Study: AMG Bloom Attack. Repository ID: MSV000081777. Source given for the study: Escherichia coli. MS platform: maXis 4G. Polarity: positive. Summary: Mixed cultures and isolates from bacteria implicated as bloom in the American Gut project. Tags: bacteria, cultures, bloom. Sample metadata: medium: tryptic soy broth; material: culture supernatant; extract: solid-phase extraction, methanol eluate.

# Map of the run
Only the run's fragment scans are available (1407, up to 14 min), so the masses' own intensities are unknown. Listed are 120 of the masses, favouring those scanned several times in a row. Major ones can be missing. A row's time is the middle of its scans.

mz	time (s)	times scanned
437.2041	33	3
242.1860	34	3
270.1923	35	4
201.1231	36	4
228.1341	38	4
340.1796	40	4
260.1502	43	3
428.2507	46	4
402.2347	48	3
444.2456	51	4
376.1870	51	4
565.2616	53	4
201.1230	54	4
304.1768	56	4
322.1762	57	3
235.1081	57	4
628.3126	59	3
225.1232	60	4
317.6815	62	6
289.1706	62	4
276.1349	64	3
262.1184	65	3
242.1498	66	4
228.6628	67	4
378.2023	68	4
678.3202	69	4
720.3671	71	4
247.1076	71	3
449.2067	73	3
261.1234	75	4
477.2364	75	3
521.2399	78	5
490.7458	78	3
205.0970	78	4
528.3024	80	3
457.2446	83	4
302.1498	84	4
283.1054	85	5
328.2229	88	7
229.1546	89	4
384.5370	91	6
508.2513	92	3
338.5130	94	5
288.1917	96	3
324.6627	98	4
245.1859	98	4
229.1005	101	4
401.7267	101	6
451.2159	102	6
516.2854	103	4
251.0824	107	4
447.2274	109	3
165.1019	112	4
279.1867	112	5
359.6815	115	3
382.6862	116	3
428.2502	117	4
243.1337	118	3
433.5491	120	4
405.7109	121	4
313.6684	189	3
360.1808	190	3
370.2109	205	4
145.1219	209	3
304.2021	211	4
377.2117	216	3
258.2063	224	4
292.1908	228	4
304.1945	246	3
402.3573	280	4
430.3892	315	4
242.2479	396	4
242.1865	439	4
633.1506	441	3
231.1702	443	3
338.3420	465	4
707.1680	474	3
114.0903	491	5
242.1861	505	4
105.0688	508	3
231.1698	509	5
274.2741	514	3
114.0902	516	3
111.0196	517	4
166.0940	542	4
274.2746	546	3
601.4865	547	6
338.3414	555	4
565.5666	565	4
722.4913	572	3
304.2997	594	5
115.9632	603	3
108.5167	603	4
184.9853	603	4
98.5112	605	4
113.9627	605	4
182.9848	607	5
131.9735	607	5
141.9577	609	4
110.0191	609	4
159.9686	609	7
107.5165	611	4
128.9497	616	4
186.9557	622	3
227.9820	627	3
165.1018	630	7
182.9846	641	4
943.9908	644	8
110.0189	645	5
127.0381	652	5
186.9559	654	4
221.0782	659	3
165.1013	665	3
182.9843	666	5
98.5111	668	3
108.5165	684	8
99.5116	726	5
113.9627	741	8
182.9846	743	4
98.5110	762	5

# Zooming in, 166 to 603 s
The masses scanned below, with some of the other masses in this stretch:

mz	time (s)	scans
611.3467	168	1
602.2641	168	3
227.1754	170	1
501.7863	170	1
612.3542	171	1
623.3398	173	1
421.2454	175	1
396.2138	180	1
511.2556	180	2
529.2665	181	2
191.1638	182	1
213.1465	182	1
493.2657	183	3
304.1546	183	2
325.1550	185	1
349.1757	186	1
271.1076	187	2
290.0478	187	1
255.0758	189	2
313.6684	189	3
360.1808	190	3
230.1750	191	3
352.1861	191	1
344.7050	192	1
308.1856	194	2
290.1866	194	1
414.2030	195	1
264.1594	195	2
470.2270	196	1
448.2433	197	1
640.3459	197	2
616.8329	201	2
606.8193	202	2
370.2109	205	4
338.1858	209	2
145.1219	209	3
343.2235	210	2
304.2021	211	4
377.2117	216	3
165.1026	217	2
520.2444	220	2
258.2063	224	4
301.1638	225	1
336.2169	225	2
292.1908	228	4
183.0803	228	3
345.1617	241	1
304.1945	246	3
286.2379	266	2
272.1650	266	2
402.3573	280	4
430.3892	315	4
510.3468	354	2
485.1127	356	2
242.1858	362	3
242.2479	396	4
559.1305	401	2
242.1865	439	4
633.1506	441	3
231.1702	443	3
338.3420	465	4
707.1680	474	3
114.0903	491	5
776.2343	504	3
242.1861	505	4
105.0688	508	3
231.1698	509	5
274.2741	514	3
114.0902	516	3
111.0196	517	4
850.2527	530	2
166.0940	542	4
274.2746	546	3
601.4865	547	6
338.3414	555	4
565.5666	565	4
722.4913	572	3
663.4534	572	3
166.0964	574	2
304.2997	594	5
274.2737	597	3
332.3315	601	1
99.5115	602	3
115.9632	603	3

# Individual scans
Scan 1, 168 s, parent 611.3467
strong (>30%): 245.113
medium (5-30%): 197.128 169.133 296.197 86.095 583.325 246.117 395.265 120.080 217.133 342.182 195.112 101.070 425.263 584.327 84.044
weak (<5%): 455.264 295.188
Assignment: Fragments with one fitting formula: 169.133 C9H17N2O+, 120.080 C8H10N+, 84.044 C4H6NO+.

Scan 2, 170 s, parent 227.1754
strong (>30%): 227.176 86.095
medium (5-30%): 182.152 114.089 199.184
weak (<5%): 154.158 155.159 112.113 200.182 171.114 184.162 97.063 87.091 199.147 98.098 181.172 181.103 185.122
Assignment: Fragments with one fitting formula: 87.091 C4H11N2+, 86.095 C5H12N+. Commonly read as 86.095 (leucine or isoleucine immonium), though other structures fit.

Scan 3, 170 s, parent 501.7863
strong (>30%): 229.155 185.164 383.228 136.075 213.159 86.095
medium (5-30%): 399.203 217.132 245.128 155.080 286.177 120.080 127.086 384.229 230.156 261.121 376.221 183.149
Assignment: Fragments with one fitting formula: 136.075 C8H10NO+, 127.086 C6H11N2O+, 120.080 C8H10N+. Commonly read as 136.075 (tyrosine immonium), though other structures fit.

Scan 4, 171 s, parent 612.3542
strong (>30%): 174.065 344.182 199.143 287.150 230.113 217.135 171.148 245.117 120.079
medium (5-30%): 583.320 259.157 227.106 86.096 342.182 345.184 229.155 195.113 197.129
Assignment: Fragments with one fitting formula: 86.096 C5H12N+. Commonly read as 86.096 (leucine or isoleucine immonium), though other structures fit.

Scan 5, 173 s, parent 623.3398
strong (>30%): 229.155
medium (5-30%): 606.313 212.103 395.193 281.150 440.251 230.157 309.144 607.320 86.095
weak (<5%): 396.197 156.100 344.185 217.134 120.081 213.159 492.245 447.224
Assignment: Ion C29H47N6O9+, likely [M+H]+ of C29H46N6O9; structure open.

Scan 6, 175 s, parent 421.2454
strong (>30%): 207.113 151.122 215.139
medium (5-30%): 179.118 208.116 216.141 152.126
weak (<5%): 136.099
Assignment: Ion C21H33N4O5+, likely [M+H]+ of C21H32N4O5; structure open. Likely class: Carboxylic acids and derivatives.
Peak assignments: 215.139: C10H19N2O3+; 151.122: C9H15N2+

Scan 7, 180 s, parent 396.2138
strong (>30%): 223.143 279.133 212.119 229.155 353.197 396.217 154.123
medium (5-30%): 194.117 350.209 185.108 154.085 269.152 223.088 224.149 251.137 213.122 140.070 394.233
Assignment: Tentative composition C19H30N3O6+. This scan alone may not settle the call.
Peak assignments: 279.133: C14H19N2O4+; 269.152: C18H21O2+; 251.137: C13H19N2O3+; 223.143: C12H19N2O2+; 212.119: C15H16O+•; 194.117: C11H16NO2+; 154.085: C8H12NO2+; 140.070: C7H10NO2+

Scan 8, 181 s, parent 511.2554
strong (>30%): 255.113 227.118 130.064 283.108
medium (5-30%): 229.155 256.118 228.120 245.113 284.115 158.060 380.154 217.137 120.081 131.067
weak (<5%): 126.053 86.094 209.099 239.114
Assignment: Fragments with one fitting formula: 130.064 C9H8N+, 120.081 C8H10N+. Commonly read as 130.064 (indole methylene), though other structures fit.

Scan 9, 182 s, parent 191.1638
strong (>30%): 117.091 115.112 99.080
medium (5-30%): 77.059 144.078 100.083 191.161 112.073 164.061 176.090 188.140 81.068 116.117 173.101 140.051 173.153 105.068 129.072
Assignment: Ion C10H23O3+, likely [M+H]+ of C10H22O3; structure open. Likely class: Organooxygen compounds. This scan alone may not settle the call.
Peak assignments: 191.161: C10H23O3+ (precursor); 173.153: C10H21O2+; 117.091: C6H13O2+; 99.080: C6H11O+; 77.059: C3H9O2+

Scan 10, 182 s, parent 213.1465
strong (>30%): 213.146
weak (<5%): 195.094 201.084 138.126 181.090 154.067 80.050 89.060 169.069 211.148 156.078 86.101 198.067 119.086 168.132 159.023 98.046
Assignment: Elutes with scan 9, and together they fit one molecule, C10H22O3, as [M+H]+ there and [M+Na]+ here. That would make the ion C10H22NaO3+.

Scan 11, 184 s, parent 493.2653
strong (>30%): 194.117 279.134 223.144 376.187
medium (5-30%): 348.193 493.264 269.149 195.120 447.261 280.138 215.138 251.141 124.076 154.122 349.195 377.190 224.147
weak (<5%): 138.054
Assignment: Ion C24H37N4O7+, likely [M+H]+ of C24H36N4O7; structure open.
Peak assignments: 348.193: C23H26NO2+; 269.149: C13H21N2O4+; 251.141: C18H19O+; 223.144: C12H19N2O2+; 215.138: C10H19N2O3+; 194.117: C11H16NO2+; 154.122: C9H16NO+; 138.054: C7H8NO2+

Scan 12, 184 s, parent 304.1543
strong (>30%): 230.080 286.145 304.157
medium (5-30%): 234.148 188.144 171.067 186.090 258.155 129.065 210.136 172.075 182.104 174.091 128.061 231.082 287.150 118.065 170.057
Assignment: Tentative composition C17H22NO4+. This scan alone may not settle the call.
Chance of each structure: Hydromorphinol, CN1CCC23c4c5ccc(O)c4OC2C(O)CCC3(O)C1C5 as [M+H]+: 0.10; CCCCOC=c1cc2c(cc1CC)=C(O)C(C(=O)O)=CN2 as [M+H]+: 0.05; CCc1cc2c(cc1=COCC(C)C)NC=C(C(=O)O)C=2O as [M+H]+: 0.04; Balfourodinium, COC1=C2CC(C(C)(C)O)[O+]=C2N(C)c2c(OC)cccc21 as [M]+: 0.03; none of these: 0.78
Peak assignments: 234.148: C14H20NO2+; 230.080: C13H12NO3+; 186.090: C12H12NO+; 174.091: C11H12NO+; 172.075: C11H10NO+; 171.067: C11H9NO+•; 118.065: C8H8N+

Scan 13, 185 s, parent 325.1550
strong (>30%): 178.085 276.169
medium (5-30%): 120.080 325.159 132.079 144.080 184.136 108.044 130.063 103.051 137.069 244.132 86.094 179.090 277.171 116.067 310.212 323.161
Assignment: Ion C19H21N2O3+, likely [M+H]+ of C19H20N2O3; structure open. This scan alone may not settle the call.
Peak assignments: 244.132: C15H18NO2+; 178.085: C10H12NO2+; 144.080: C10H10N+; 137.069: C7H9N2O+; 132.079: C9H10N+; 120.080: C8H10N+; 108.044: C6H6NO+; 103.051: C3H7N2O2+

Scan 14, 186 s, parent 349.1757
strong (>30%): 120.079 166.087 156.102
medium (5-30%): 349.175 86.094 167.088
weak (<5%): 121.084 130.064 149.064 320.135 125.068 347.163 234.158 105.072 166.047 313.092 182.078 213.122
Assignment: The ion is C18H25N2O5+. This scan alone may not settle the call.

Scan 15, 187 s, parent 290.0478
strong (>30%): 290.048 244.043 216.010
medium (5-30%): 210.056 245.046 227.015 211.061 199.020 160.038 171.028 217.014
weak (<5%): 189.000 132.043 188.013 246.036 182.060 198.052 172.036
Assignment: The ion is C14H12NO4S+. This scan alone may not settle the call.

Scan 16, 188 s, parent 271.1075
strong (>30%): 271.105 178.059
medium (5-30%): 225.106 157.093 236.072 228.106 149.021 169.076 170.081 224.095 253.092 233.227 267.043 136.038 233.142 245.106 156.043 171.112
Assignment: Tentative composition C15H15N2O3+.

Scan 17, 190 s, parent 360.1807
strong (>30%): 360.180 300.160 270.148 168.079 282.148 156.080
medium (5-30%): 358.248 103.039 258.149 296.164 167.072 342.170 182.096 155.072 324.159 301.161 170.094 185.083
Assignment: Ion C20H26NO5+, likely [M+H]+ of C20H25NO5; structure open.
Peak assignments: 324.159: C20H22NO3+; 296.164: C19H22NO2+; 282.148: C18H20NO2+; 270.148: C17H20NO2+; 185.083: C12H11NO+•; 182.096: C13H12N+; 168.079: C12H10N+; 167.072: C12H9N+•; 156.080: C11H10N+; 155.072: C11H9N+•; 103.039: C4H7O3+

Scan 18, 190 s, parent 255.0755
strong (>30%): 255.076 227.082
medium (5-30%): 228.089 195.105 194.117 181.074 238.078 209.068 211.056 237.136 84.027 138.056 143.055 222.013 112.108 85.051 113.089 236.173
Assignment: The ion is C14H11N2O3+. This scan alone may not settle the call.

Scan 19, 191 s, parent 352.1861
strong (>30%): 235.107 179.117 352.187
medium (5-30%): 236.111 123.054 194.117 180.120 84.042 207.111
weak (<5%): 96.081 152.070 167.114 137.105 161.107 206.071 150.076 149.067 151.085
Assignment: Candidate ion formulas, none certain: C17H26N3O5+, score 0.42. Fragments with one fitting formula: 123.054 C6H7N2O+.

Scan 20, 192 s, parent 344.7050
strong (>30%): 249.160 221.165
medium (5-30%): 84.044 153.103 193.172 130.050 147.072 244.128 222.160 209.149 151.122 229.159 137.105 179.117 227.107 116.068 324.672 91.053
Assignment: Fragments with one fitting formula: 130.050 C5H8NO3+, 84.044 C4H6NO+. Commonly read as 84.044 (glutamate or glutamine fragment), though other structures fit.

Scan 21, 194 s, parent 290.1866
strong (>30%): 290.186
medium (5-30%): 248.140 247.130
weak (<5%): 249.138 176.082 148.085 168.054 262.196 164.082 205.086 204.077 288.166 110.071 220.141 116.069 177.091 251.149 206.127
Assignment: Tentative composition C16H24N3O2+. This scan alone may not settle the call.

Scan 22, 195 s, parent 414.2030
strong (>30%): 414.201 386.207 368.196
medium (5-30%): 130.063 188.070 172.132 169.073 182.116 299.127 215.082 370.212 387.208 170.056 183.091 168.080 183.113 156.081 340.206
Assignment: Tentative composition C22H28N3O5+. This scan alone may not settle the call.
Peak assignments: 414.201: C22H28N3O5+ (precursor); 370.212: C21H28N3O3+; 368.196: C21H26N3O3+; 299.127: C18H19O4+; 188.070: C11H10NO2+; 183.113: C9H15N2O2+; 183.091: C12H11N2+; 182.116: C10H16NO2+; 172.132: C9H18NO2+; 170.056: C8H10O4+•; 169.073: C8H11NO3+•; 168.080: C12H10N+; 156.081: C11H10N+; 130.063: C9H8N+

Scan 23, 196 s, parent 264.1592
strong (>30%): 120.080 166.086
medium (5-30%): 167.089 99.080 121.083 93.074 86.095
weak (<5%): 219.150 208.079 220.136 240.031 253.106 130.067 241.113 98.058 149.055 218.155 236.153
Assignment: Ion C15H22NO3+, likely [M+H]+ of C15H21NO3; structure open. This scan alone may not settle the call.
Chance of each structure for C15H21NO3 [M+H]+: 2-(4-methylpentanoylamino)-3-phenylpropanoic acid, CC(C)CCC(=O)NC(Cc1ccccc1)C(=O)O: 0.16; Phe-C6:0, CCCCCC(=O)NC(Cc1ccccc1)C(=O)O: 0.05; none of these: 0.79
Peak assignments: 120.080: C8H10N+; 99.080: C6H11O+; 86.095: C5H12N+

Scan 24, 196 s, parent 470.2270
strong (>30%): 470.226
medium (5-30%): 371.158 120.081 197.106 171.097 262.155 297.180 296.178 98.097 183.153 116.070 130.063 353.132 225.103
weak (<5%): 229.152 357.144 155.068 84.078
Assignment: Fragments with one fitting formula: 116.070 C5H10NO2+.

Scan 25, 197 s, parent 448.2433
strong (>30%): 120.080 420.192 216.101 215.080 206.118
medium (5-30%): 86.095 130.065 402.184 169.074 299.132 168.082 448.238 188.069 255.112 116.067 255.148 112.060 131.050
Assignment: Fragments with one fitting formula: 130.065 C9H8N+, 120.080 C8H10N+, 86.095 C5H12N+. Commonly read as 130.065 (indole methylene), 120.080 (phenylalanine immonium), 86.095 (leucine or isoleucine immonium), though other structures fit.

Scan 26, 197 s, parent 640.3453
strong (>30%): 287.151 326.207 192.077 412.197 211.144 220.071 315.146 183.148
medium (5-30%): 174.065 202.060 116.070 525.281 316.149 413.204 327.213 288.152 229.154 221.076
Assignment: Ion C32H46N7O7+, likely [M+H]+ of C32H45N7O7; structure open.
Peak assignments: 413.204: C23H29N2O5+; 326.207: C17H24N7+; 287.151: C17H21NO3+•; 229.154: C11H21N2O3+; 220.071: C10H10N3O3+; 211.144: C11H19N2O2+; 202.060: C10H8N3O2+; 192.077: C11H12O3+•; 183.148: C10H19N2O+; 174.065: C9H8N3O+; 116.070: C5H10NO2+

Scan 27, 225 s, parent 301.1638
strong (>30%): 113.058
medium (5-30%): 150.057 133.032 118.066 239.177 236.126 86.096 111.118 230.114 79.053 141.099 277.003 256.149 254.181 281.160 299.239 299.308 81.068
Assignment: Fragments with one fitting formula: 86.096 C5H12N+, 79.053 C6H7+.

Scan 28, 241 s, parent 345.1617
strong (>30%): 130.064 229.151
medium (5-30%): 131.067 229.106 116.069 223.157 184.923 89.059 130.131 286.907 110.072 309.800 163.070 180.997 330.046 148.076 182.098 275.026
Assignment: Fragments with one fitting formula: 130.064 C9H8N+, 89.059 C4H9O2+. Commonly read as 130.064 (indole methylene), though other structures fit.

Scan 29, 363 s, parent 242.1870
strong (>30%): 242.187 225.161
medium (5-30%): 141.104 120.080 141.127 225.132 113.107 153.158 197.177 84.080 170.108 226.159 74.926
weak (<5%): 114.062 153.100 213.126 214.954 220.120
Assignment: Fragments with one fitting formula: 120.080 C8H10N+, 113.107 C6H13N2+, 84.080 C5H10N+.

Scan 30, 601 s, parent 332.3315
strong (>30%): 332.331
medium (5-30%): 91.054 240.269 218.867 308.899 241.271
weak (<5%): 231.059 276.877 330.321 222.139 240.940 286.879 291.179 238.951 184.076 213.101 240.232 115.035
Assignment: Tentative composition C23H42N+.

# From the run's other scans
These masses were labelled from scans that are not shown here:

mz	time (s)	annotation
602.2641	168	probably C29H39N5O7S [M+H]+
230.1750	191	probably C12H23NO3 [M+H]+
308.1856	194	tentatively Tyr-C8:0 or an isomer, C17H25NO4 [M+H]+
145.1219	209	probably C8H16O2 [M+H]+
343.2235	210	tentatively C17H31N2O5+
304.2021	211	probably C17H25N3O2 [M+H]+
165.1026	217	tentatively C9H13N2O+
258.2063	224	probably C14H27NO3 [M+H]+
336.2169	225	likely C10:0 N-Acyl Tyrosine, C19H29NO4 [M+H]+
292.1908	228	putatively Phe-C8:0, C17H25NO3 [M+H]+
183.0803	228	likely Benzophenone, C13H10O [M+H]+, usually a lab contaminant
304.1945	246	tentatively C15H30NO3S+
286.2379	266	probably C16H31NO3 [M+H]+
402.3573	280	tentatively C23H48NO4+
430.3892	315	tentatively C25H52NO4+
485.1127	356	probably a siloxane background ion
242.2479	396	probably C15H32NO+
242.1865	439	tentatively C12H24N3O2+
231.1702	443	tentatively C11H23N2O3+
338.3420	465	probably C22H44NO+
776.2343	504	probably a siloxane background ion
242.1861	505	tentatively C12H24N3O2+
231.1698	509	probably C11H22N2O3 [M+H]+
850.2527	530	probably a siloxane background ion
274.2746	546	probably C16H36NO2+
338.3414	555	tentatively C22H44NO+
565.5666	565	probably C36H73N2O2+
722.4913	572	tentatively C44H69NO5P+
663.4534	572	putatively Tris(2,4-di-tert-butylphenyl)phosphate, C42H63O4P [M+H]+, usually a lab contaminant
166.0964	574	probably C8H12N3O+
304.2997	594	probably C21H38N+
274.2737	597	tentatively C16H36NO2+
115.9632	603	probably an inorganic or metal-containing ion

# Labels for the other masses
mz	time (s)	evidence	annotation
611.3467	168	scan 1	unassigned
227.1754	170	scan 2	unassigned
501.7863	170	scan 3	unassigned
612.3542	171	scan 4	unassigned
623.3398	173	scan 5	probably C29H46N6O9 [M+H]+
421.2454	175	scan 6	probably C21H32N4O5 [M+H]+
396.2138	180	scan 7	tentatively C19H30N3O6+
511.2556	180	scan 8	unassigned
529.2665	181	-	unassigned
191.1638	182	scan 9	probably C10H22O3 [M+H]+
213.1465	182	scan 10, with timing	probably [M+Na]+ of the molecule that gives 191.1638 (C10H22O3)
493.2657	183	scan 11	probably C24H36N4O7 [M+H]+
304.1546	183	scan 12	tentatively C17H22NO4+
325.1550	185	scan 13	probably C19H20N2O3 [M+H]+
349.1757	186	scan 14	probably C18H25N2O5+
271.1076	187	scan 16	tentatively C15H15N2O3+
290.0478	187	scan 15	probably C14H12NO4S+
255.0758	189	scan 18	probably C14H11N2O3+
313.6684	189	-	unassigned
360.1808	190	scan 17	probably C20H25NO5 [M+H]+
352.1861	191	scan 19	unassigned
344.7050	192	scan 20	unassigned
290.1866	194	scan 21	tentatively C16H24N3O2+
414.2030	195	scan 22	tentatively C22H28N3O5+
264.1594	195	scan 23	probably C15H21NO3 [M+H]+
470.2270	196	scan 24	unassigned
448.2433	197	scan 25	unassigned
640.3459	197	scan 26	probably C32H45N7O7 [M+H]+
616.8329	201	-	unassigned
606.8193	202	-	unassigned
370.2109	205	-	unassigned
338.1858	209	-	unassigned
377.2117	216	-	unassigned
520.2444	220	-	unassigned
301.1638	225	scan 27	unassigned
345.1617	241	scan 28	unassigned
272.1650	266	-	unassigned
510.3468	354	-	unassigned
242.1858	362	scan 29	unassigned
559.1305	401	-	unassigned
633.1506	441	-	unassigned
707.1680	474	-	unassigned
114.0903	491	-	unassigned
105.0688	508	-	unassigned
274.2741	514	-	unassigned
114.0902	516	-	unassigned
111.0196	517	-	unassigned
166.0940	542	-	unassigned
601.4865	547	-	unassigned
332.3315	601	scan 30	tentatively C23H42N+
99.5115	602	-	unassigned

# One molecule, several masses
- At 182 s, 2 masses probably come from one molecule, C10H22O3: 191.1638 [M+H]+ and 213.1465 [M+Na]+.